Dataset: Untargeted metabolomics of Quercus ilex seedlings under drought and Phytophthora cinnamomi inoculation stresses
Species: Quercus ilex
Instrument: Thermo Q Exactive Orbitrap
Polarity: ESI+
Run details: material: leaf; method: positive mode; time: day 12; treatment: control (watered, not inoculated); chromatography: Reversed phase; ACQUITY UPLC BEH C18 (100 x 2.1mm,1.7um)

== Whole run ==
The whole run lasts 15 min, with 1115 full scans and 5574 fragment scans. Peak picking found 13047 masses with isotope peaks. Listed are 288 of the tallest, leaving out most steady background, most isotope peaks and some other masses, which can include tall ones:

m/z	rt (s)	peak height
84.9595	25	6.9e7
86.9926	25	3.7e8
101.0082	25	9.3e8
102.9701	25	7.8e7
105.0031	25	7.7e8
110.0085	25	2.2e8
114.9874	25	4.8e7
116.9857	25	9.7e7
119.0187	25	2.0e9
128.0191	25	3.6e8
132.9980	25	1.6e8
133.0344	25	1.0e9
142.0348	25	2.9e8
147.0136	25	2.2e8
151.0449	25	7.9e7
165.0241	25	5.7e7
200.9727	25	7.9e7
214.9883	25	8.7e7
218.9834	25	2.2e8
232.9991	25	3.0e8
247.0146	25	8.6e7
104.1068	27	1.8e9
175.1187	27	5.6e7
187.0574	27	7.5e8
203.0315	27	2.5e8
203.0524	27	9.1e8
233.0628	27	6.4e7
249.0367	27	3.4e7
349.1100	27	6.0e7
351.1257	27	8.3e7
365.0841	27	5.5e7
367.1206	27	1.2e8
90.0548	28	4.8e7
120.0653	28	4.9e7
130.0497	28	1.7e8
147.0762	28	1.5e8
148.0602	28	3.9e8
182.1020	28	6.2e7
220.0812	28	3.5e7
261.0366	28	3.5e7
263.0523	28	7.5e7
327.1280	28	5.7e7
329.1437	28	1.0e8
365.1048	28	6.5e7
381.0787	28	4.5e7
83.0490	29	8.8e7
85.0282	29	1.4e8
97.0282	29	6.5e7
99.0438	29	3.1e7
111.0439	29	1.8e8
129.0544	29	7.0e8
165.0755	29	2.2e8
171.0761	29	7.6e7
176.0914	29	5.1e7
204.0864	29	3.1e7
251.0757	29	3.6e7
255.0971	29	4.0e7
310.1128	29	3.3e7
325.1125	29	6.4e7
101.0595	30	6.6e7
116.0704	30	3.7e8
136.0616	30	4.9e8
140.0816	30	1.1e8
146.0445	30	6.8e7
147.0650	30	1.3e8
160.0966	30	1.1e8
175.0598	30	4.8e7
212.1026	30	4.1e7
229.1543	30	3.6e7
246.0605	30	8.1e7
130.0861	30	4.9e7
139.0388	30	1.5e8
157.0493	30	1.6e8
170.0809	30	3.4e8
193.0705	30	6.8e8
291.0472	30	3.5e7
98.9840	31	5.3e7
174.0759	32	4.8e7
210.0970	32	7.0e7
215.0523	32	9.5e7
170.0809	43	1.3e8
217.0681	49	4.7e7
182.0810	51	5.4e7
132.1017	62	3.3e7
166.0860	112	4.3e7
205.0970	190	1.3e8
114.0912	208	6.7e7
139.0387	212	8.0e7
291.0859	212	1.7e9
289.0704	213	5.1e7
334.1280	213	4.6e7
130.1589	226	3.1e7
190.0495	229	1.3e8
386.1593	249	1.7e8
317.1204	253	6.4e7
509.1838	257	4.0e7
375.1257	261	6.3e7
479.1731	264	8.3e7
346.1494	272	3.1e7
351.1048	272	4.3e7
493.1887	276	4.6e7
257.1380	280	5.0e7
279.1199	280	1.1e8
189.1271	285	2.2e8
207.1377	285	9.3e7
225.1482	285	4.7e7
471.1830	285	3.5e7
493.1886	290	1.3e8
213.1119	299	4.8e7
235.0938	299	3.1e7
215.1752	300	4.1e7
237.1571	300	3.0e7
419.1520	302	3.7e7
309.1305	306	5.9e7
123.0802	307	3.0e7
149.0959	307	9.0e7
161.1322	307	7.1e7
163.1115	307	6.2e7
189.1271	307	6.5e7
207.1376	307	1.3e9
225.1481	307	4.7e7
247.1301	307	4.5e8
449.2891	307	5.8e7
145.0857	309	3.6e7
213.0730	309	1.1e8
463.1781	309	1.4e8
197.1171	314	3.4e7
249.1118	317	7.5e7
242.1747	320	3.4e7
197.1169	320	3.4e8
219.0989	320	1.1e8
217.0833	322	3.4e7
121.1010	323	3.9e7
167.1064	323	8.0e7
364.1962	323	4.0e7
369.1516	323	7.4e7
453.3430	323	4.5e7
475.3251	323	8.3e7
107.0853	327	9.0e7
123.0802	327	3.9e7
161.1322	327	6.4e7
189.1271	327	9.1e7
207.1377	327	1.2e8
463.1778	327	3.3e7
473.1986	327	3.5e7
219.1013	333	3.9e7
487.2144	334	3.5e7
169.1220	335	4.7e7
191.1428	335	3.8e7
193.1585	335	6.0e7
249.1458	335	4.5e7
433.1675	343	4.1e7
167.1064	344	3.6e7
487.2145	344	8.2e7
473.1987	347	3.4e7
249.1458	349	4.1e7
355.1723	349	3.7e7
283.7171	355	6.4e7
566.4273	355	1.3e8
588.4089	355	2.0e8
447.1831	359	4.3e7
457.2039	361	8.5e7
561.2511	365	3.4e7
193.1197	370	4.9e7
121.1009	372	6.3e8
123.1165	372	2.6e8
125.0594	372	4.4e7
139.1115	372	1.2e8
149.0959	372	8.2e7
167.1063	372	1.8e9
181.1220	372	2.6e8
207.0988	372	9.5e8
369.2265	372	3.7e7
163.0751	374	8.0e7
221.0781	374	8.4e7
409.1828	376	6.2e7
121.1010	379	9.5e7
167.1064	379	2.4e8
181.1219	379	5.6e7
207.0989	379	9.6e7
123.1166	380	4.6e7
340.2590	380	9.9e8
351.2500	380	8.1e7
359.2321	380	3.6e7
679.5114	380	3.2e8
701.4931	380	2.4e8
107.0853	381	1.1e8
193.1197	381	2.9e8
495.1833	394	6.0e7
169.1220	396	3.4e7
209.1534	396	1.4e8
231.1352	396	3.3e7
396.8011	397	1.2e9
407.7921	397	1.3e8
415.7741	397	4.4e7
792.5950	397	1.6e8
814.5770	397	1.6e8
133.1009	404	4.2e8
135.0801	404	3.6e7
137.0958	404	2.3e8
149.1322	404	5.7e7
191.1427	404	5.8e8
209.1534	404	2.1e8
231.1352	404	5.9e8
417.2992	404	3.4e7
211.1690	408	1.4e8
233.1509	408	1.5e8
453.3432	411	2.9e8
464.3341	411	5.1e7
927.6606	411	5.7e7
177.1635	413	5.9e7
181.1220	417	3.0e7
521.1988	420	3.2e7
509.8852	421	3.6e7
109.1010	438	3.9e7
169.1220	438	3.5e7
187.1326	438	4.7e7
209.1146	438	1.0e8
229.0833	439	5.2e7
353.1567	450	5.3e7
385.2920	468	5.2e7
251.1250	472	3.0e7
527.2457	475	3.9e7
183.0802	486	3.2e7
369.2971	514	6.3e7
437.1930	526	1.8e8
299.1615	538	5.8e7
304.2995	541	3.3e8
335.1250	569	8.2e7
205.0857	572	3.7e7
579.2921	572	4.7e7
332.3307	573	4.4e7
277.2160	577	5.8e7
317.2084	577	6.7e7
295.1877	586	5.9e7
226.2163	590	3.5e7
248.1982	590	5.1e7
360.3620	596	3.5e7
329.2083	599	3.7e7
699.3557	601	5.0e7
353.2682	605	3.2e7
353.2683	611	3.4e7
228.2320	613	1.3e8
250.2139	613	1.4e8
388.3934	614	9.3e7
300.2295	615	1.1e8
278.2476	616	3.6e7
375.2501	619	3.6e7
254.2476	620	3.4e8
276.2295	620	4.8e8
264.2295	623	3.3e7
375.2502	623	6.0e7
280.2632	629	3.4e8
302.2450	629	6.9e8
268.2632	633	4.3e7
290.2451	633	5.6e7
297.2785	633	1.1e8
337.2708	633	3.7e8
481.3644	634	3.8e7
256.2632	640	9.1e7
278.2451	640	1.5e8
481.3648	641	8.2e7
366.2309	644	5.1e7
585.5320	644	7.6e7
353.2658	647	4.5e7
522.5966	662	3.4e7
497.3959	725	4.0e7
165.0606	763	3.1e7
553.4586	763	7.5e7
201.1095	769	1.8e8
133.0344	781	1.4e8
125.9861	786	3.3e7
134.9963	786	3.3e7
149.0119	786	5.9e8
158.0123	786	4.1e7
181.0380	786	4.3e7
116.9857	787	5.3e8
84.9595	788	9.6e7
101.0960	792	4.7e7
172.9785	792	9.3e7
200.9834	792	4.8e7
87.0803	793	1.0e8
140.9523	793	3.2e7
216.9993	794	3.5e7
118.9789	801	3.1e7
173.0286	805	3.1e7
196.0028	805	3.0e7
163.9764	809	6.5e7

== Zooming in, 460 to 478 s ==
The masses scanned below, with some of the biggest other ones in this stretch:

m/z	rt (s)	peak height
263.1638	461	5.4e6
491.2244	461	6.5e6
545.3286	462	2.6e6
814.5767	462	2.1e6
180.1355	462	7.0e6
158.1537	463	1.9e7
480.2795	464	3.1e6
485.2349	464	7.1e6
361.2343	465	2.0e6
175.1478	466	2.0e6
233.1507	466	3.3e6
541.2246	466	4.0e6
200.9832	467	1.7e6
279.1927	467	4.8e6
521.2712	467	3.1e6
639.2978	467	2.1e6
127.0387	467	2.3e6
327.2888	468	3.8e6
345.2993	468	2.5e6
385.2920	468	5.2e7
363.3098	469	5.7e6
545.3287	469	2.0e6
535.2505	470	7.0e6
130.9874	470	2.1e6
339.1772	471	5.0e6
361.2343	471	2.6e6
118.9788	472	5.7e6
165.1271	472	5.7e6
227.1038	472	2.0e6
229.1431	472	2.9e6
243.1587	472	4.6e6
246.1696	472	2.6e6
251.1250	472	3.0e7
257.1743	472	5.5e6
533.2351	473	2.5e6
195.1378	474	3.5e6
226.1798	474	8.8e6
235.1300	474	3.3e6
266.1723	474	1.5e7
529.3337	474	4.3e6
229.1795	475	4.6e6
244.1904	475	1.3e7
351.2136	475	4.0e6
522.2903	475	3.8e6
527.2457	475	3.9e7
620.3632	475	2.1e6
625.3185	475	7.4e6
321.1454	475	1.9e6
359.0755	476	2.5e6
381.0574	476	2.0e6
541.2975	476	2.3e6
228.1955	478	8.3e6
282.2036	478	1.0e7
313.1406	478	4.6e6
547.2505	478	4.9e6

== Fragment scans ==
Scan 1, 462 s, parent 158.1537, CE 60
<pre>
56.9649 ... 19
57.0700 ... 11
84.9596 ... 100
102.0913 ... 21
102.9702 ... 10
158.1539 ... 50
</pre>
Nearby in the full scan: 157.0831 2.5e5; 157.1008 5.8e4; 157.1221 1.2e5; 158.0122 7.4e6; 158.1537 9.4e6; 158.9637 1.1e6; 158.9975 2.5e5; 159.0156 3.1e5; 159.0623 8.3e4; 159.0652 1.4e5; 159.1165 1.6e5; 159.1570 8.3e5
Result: Precursor loses C4H8 to 102.0913. Ion formula probably C9H20NO+. The call may need more than this one scan. Some main peaks are unassigned, so the spectrum may be mixed.

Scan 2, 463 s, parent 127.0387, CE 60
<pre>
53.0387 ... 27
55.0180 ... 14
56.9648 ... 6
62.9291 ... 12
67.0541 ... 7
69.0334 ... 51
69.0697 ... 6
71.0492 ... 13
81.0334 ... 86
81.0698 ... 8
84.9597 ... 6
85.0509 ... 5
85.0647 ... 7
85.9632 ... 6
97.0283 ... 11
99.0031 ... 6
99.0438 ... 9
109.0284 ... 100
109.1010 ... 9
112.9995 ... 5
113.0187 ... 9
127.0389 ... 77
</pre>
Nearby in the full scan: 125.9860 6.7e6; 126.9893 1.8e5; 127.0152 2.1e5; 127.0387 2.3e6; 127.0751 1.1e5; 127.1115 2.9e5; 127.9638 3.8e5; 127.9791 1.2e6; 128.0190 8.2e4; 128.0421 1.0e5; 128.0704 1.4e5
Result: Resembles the [M+H-H2O]+ spectrum of 3,4-dihydroxyphenylglycol (OCC(O)c1ccc(O)c(O)c1, m/z 153.0546); the precursor differs by -C2H2. (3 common, 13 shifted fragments) That gives C6H7O3+. The scaffold is a hypothesis.

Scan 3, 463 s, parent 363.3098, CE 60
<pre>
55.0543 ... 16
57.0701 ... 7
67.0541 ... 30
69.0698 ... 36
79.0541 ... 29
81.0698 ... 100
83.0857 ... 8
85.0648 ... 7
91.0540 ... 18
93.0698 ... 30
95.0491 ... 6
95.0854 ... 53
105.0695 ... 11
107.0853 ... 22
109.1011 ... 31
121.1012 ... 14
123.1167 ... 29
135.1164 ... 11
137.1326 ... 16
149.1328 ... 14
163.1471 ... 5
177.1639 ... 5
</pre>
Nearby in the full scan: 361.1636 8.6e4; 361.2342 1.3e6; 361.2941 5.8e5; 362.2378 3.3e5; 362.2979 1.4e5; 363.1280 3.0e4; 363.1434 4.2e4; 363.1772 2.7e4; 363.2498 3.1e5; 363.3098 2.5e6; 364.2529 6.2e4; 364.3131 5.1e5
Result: C20H43O5+; most likely C20H42O5 as [M+H]+. No structure assigned. Estimated probability 0.93.

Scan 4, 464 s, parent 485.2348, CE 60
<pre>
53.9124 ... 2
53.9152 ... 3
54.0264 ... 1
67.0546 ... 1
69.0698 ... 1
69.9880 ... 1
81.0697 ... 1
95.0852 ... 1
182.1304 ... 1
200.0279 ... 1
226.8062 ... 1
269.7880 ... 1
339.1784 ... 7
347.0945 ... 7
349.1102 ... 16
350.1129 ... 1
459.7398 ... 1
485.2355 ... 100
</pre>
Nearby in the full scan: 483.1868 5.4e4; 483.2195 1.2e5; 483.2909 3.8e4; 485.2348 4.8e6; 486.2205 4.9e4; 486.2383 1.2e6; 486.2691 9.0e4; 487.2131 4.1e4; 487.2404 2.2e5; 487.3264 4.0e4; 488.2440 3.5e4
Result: Precursor loses C6H10O4 to 339.1784. C22H38NaO10+; most likely C22H38O10 as [M+Na]+. No structure assigned. Estimated probability 0.75.
Structure candidates for C22H38O10 [M+Na]+, most likely first:
  Neryl rhamnosyl-glucoside, CC(C)=CCCC(C)=CCOC1OC(COC2OC(C)C(O)C(O)C2O)C(O)C(O)C1O 29%
  Linalool-3-Rutinoside, C=CC(C)(CCC=C(C)C)OC1OC(COC2OC(C)C(O)C(O)C2O)C(O)C(O)C1O 17%
  C=CC(C)(CCC=C(C)C)OC1OC(CO)C(O)C(O)C1OC1OC(C)C(O)C(O)C1O 4%
  C=CC(C)(CCC=C(C)C)OC1OC(CO)C(O)C(OC2OC(C)C(O)C(O)C2O)C1O 4%
  none of these 46%

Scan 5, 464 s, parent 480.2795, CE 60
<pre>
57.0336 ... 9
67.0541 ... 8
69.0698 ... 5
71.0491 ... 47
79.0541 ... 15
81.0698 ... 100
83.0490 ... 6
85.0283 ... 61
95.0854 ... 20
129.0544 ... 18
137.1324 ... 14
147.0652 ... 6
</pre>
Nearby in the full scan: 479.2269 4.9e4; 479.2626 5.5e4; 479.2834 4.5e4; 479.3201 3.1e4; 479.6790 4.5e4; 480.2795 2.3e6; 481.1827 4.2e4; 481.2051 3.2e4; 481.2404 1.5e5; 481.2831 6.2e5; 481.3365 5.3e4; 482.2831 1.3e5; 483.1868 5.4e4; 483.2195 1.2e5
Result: Comes out with scan 4, and the two masses fit one molecule, C22H38O10, as [M+Na]+ there and [M+NH4]+ here. So this ion is probably C22H42NO10+.

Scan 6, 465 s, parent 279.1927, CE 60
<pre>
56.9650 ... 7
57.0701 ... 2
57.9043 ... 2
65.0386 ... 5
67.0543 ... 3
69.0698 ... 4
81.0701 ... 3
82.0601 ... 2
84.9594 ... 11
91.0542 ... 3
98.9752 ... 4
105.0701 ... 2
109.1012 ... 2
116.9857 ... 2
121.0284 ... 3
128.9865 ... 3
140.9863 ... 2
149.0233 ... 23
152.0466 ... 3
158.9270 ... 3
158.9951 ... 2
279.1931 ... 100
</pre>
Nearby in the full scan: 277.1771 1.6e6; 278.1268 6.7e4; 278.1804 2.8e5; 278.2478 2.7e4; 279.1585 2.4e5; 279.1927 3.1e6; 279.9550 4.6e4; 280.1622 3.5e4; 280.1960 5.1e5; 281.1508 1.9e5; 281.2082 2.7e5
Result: By mass alone: 109.1012 C8H13+, 81.0701 C6H9+, 69.0698 C5H9+, 67.0543 C5H7+, 65.0386 C5H5+. No formula scored well. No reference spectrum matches.

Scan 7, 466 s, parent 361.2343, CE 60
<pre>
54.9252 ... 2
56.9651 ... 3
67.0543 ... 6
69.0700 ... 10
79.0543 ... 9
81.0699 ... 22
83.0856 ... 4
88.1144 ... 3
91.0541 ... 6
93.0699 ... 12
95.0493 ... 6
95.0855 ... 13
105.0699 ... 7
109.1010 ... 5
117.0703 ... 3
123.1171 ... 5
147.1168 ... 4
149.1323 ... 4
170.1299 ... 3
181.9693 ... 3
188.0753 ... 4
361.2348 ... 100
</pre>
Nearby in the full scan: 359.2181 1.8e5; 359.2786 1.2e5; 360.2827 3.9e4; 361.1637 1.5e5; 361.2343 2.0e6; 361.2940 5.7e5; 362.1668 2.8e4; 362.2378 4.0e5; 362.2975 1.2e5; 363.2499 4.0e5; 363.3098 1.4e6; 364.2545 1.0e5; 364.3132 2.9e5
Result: By mass alone: 95.0855 C7H11+, 93.0699 C7H9+, 81.0699 C6H9+, 79.0543 C6H7+, 69.0700 C5H9+. No formula scored well. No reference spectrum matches.

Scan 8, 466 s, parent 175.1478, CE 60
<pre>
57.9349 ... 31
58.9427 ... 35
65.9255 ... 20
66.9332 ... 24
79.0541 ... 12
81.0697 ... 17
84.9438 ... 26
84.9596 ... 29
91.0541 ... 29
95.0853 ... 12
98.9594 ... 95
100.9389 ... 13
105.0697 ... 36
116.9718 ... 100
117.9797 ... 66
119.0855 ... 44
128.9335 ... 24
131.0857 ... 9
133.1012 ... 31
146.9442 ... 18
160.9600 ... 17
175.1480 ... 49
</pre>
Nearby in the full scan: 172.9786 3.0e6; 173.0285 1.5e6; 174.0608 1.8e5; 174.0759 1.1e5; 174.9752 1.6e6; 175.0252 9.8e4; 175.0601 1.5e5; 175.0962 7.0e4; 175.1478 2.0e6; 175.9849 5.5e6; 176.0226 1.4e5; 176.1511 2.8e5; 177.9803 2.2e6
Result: Precursor loses C3H6 to 133.1012, C4H8 to 119.0855. Ion formula probably C13H19+. Some main peaks are unassigned, so the spectrum may be mixed. The spectrum may be mixed.

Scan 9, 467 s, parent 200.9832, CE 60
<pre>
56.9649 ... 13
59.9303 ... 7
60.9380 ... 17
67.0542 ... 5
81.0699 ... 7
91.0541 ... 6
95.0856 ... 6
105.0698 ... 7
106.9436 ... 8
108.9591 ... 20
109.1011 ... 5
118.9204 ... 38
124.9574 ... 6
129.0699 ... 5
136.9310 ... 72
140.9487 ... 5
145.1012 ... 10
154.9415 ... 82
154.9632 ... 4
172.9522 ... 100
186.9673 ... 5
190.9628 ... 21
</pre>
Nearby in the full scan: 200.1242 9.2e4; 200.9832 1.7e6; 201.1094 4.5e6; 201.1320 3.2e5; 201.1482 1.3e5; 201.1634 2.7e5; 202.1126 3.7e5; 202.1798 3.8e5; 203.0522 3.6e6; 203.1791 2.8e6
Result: Likely inorganic or metal-containing ion. Estimated probability 0.80. The spectrum may be mixed.

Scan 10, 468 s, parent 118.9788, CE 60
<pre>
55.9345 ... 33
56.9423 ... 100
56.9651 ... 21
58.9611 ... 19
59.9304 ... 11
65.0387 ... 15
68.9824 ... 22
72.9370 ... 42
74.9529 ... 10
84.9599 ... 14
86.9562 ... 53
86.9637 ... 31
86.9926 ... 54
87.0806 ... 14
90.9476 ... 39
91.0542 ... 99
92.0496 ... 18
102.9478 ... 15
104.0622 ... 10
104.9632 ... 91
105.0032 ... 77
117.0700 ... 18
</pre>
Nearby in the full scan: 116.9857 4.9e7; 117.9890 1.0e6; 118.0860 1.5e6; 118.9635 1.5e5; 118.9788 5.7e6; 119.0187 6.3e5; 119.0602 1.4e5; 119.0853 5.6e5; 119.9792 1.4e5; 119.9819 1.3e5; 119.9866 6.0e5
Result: Likely inorganic or metal-containing ion. Estimated probability 0.80.

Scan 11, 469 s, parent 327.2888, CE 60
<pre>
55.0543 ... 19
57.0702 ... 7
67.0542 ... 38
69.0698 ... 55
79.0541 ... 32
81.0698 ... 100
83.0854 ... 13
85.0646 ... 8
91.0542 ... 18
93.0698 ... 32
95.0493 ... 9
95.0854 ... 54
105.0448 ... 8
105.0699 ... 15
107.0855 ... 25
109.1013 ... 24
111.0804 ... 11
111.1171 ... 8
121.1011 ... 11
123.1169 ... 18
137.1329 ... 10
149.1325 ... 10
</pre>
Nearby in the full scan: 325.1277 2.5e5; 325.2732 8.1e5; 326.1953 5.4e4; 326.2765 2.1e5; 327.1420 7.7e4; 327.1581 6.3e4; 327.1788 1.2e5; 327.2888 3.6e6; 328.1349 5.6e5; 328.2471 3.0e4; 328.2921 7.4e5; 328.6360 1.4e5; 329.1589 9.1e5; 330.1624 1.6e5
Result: Comes out with scan 3, and the two masses fit one molecule, C20H42O5, as [M+H]+ there and [M+H-2H2O]+ here. So this ion is probably C20H39O3+.

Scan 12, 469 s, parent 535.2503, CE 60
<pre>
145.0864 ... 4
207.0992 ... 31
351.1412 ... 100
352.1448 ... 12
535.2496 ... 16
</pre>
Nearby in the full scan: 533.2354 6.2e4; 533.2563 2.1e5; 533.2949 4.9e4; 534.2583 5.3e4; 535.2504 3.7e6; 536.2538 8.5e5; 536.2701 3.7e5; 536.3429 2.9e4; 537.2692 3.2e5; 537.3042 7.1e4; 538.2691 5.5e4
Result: Likely Cuniloside, CC(C)(O)C1CC=C(C(=O)OCC2OC(OC(=O)C3=CCC(C(C)(C)O)CC3)C(O)C(O)C2O)CC1 or a close isomer (C26H40O10, [M+Na]+). Estimated probability 0.84. Likely class: Saccharolipids.
Structure candidates for C26H40O10 [M+Na]+, most likely first:
  Cuniloside, CC(C)(O)C1CC=C(C(=O)OCC2OC(OC(=O)C3=CCC(C(C)(C)O)CC3)C(O)C(O)C2O)CC1 36%
  C=CC(C)(O)CCC=C(C)C(=O)OC1OC(COC(=O)C2=CCC(C(C)(C)O)CC2)C(O)C(O)C1O 6%
  none of these 58%

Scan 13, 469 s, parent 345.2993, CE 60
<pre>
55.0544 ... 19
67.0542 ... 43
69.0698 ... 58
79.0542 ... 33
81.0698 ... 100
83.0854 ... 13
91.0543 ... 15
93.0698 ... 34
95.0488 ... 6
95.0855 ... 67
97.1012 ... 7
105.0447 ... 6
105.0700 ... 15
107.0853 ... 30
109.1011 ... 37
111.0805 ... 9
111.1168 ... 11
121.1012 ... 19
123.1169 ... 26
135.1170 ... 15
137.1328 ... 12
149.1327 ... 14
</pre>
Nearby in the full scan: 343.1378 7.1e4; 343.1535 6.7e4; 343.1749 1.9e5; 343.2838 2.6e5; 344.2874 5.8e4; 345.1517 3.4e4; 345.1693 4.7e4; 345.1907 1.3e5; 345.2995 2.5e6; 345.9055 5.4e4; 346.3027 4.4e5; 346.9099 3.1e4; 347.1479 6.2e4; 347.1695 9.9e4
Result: Appears at about the same time as scan 3, and the two masses fit one molecule, C20H42O5, as [M+H]+ there and [M+H-H2O]+ here. So this ion is probably C20H41O4+.

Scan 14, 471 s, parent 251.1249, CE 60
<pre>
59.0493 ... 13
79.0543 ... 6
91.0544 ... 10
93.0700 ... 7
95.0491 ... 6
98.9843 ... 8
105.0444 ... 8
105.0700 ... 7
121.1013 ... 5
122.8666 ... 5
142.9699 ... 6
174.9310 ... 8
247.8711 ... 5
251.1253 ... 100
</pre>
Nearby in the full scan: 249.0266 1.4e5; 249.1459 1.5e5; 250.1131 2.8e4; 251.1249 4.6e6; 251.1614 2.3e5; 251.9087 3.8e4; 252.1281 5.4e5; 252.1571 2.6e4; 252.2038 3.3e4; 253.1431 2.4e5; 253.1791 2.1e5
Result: Ion formula probably C12H20NaO4+. The call may need more than this one scan. Estimated probability 0.72.

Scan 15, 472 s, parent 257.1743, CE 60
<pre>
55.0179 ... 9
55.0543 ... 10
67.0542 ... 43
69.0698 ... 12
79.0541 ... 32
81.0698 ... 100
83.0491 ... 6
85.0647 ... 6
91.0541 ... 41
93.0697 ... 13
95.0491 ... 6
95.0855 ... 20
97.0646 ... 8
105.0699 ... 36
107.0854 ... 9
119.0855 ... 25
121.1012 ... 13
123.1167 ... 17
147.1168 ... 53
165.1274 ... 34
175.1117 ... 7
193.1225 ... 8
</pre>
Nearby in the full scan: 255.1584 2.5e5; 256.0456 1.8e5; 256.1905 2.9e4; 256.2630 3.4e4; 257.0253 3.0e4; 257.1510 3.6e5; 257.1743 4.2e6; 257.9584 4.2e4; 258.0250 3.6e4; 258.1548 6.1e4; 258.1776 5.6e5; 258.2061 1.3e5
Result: Level 3: related to FA 12:2;O2, with +C2H4 (+28.0313 Da). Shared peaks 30, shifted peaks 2. So [M+H]+ of C14H24O4. Probably C2H4 more (chain two carbons longer, or two methyls); the site is not known.

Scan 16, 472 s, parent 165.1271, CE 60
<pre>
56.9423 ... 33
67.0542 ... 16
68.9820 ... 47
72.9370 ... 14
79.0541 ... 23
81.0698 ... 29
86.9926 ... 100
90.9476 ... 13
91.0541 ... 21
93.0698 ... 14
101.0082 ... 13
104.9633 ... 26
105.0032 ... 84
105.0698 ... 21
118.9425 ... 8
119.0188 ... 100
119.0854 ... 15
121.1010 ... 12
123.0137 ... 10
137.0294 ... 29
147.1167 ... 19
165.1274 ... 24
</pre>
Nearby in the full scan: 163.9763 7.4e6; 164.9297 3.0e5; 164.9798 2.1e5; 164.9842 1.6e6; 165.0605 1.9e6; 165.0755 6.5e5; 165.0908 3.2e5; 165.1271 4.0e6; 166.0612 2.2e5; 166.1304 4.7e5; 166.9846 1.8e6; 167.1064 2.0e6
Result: Ion formula C11H17O+; adduct and structure open. This ion alone may not settle the call. Some main peaks are unassigned, so the spectrum may be mixed. The spectrum may be mixed.

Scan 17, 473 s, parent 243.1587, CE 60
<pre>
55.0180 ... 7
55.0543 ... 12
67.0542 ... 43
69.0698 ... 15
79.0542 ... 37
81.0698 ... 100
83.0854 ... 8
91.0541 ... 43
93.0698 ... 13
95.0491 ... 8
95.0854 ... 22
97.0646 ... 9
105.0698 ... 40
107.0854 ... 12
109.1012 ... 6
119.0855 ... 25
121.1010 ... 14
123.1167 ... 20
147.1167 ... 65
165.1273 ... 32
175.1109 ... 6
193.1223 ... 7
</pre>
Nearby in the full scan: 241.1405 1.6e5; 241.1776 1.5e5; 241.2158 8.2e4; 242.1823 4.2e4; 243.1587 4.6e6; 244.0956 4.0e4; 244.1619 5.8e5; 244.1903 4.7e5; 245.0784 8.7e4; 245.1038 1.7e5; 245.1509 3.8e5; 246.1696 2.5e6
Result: C13H23O4+; most likely C13H22O4 as [M+H]+. No structure assigned. Estimated probability 0.70.

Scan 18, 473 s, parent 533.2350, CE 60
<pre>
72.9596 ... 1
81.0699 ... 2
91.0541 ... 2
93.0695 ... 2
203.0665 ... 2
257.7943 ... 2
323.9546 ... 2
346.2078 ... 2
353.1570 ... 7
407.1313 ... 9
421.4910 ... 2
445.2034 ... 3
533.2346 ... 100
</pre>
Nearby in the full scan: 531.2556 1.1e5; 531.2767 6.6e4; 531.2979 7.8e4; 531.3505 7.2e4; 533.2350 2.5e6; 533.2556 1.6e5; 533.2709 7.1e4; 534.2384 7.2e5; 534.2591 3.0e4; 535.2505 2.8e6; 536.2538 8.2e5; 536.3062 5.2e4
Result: Ion formula probably C26H38NaO10+. Estimated probability 0.75.

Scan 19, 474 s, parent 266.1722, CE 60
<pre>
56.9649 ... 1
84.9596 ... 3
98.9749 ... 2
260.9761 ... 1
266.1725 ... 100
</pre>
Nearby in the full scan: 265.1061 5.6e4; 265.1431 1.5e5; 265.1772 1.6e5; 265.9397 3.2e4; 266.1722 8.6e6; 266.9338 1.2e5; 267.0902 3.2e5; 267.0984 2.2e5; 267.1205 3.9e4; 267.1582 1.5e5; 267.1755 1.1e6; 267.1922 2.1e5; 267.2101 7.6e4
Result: Ion formula C13H25NNaO3+; adduct and structure open. This ion alone may not settle the call.

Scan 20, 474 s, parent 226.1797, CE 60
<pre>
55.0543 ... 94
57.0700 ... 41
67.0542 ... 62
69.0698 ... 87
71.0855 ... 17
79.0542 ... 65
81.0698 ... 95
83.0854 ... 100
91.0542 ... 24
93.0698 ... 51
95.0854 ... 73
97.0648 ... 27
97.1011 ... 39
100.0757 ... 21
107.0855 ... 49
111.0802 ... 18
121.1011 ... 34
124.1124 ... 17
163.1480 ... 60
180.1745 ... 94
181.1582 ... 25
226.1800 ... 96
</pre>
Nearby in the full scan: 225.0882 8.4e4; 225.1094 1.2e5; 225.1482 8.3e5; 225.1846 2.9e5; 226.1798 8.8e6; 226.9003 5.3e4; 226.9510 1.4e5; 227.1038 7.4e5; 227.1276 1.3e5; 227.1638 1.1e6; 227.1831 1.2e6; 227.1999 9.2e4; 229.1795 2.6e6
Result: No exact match. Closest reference: FA 13:1;O2 ([M+H-H2O]+ 227.1642), shifted by -0.9840 (+HN -O). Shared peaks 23, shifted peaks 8. That gives C13H24NO2+. Suggests O replaced by NH (such as acid to amide). The scaffold is a hypothesis.

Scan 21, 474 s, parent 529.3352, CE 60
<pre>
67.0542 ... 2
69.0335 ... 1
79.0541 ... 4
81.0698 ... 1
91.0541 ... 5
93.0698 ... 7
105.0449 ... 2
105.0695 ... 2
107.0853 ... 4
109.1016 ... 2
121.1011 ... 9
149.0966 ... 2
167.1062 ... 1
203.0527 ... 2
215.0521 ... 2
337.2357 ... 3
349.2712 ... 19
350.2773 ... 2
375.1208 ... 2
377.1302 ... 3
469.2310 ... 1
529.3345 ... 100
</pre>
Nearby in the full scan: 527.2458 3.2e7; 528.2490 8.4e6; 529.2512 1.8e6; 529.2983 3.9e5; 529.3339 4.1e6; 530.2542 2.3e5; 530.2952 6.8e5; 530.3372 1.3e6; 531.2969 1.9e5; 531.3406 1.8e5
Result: Precursor loses C6H12O6 to 349.2712. By mass alone: 121.1011 C9H13+, 107.0853 C8H11+, 93.0698 C7H9+, 91.0541 C7H7+, 79.0541 C6H7+. Often a marker: 91.0541 (benzyl or tropylium); isomers are possible. No formula scored well. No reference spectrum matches.

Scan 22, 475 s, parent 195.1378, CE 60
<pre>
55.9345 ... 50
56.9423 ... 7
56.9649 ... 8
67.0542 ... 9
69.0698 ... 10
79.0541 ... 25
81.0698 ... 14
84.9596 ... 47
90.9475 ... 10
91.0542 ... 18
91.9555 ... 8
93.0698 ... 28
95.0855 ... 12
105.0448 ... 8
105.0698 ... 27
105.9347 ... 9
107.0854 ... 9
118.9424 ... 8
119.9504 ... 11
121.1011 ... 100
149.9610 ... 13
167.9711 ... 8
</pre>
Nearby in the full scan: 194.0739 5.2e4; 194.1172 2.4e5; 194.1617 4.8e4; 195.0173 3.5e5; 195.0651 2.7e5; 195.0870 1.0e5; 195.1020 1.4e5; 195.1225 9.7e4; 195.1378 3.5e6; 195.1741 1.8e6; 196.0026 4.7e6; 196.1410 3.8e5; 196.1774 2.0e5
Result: Ion formula C12H19O2+; adduct and structure open. Estimated probability 0.95.

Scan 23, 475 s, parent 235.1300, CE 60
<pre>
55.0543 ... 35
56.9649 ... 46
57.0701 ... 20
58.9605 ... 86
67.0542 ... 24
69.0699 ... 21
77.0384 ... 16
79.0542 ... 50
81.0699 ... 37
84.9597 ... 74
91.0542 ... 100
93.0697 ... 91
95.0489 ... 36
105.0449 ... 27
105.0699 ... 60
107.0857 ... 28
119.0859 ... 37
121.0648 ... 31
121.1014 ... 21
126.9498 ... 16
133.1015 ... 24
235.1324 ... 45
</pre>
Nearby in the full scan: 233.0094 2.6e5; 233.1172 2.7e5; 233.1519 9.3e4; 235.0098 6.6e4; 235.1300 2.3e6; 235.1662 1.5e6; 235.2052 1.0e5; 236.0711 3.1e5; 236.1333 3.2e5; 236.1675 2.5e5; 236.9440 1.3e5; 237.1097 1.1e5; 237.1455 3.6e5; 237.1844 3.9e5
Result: Ion formula probably C12H20NaO3+. The call may need more than this one scan. Estimated probability 0.74.

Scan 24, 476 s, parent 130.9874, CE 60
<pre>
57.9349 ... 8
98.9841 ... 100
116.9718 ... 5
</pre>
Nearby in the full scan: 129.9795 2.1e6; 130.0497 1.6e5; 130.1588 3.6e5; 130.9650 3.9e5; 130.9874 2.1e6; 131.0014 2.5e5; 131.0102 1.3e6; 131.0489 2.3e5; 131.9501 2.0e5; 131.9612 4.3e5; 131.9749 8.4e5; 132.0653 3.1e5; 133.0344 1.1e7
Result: Likely inorganic or metal-containing ion. Estimated probability 0.80. The spectrum may be mixed.

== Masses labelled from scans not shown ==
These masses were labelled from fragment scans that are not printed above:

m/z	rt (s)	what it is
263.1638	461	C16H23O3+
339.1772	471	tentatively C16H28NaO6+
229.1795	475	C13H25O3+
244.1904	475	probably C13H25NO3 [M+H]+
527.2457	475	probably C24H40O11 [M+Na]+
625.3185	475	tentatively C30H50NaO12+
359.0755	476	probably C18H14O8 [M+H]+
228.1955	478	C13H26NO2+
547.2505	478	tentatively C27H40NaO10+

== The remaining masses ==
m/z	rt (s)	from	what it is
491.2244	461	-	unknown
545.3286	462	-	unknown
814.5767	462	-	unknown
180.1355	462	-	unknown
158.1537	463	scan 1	tentatively C9H20NO+ (the spectrum may be mixed)
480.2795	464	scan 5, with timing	probably [M+NH4]+ of the molecule that gives 485.2349 (C22H38O10)
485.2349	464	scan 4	probably C22H38O10 [M+Na]+
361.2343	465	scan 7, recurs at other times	unknown (perhaps background, or a peak's tail)
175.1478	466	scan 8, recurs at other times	tentatively C13H19+ (the spectrum may be mixed) (perhaps background, or a peak's tail)
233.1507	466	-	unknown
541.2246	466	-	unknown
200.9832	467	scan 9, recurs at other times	probably an inorganic or metal-containing ion (perhaps background, or a peak's tail)
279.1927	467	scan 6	unknown
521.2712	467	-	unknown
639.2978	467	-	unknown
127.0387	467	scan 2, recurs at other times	C6H7O3+ (perhaps background, or a peak's tail)
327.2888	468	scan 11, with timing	probably [M+H-2H2O]+ of the molecule that gives 363.3098 (C20H42O5)
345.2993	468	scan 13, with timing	probably [M+H-H2O]+ of the molecule that gives 363.3098 (C20H42O5)
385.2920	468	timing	probably [M+Na]+ of the molecule that gives 363.3098 (C20H42O5)
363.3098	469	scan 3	probably C20H42O5 [M+H]+
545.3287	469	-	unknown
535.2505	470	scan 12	likely Cuniloside or an isomer, C26H40O10 [M+Na]+
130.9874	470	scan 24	probably an inorganic or metal-containing ion
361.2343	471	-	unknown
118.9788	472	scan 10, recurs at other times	probably an inorganic or metal-containing ion (perhaps background, or a peak's tail)
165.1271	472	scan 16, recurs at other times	probably C11H17O+ (the spectrum may be mixed) (perhaps background, or a peak's tail)
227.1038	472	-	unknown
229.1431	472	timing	probably [M+H]+ of the molecule that gives 251.1250 (tentatively C12H20O4)
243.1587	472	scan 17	probably C13H22O4 [M+H]+
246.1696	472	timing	probably [M+NH4]+ of the molecule that gives 251.1250 (tentatively C12H20O4)
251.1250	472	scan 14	tentatively C12H20NaO4+, which with 229.1431 and 246.1696 fits [M+Na]+ of C12H20O4
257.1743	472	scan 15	probably C14H24O4 [M+H]+
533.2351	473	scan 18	tentatively C26H38NaO10+
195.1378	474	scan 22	C12H19O2+
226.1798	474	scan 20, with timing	probably [M+H-H2O]+ of the molecule that gives 244.1904 (C13H25NO3)
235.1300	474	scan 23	tentatively C12H20NaO3+
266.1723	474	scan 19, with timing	probably [M+Na]+ of the molecule that gives 244.1904 (C13H25NO3)
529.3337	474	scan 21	unknown
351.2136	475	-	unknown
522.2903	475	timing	probably [M+NH4]+ of the molecule that gives 527.2457 (C24H40O11)
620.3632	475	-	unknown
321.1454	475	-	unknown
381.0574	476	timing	probably [M+Na]+ of the molecule that gives 359.0755 (C18H14O8)
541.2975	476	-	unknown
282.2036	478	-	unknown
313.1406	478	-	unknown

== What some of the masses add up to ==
- At 464 s, 2 masses probably come from one molecule, C22H38O10: 485.2349 [M+Na]+ and 480.2795 [M+NH4]+.
- At 469 s, 4 masses probably come from one molecule, C20H42O5: 363.3098 [M+H]+, 385.2920 [M+Na]+, 345.2993 [M+H-H2O]+ and 327.2888 [M+H-2H2O]+.
- At 472 s, 3 masses probably come from one molecule, C12H20O4: 251.1250 [M+Na]+, 229.1431 [M+H]+ and 246.1696 [M+NH4]+.
- At 475 s, 2 masses probably come from one molecule, C24H40O11: 527.2457 [M+Na]+ and 522.2903 [M+NH4]+.
- At 475 s, 3 masses probably come from one molecule, C13H25NO3: 244.1904 [M+H]+, 266.1723 [M+Na]+ and 226.1798 [M+H-H2O]+.
- At 476 s, 2 masses probably come from one molecule, C18H14O8: 359.0755 [M+H]+ and 381.0574 [M+Na]+.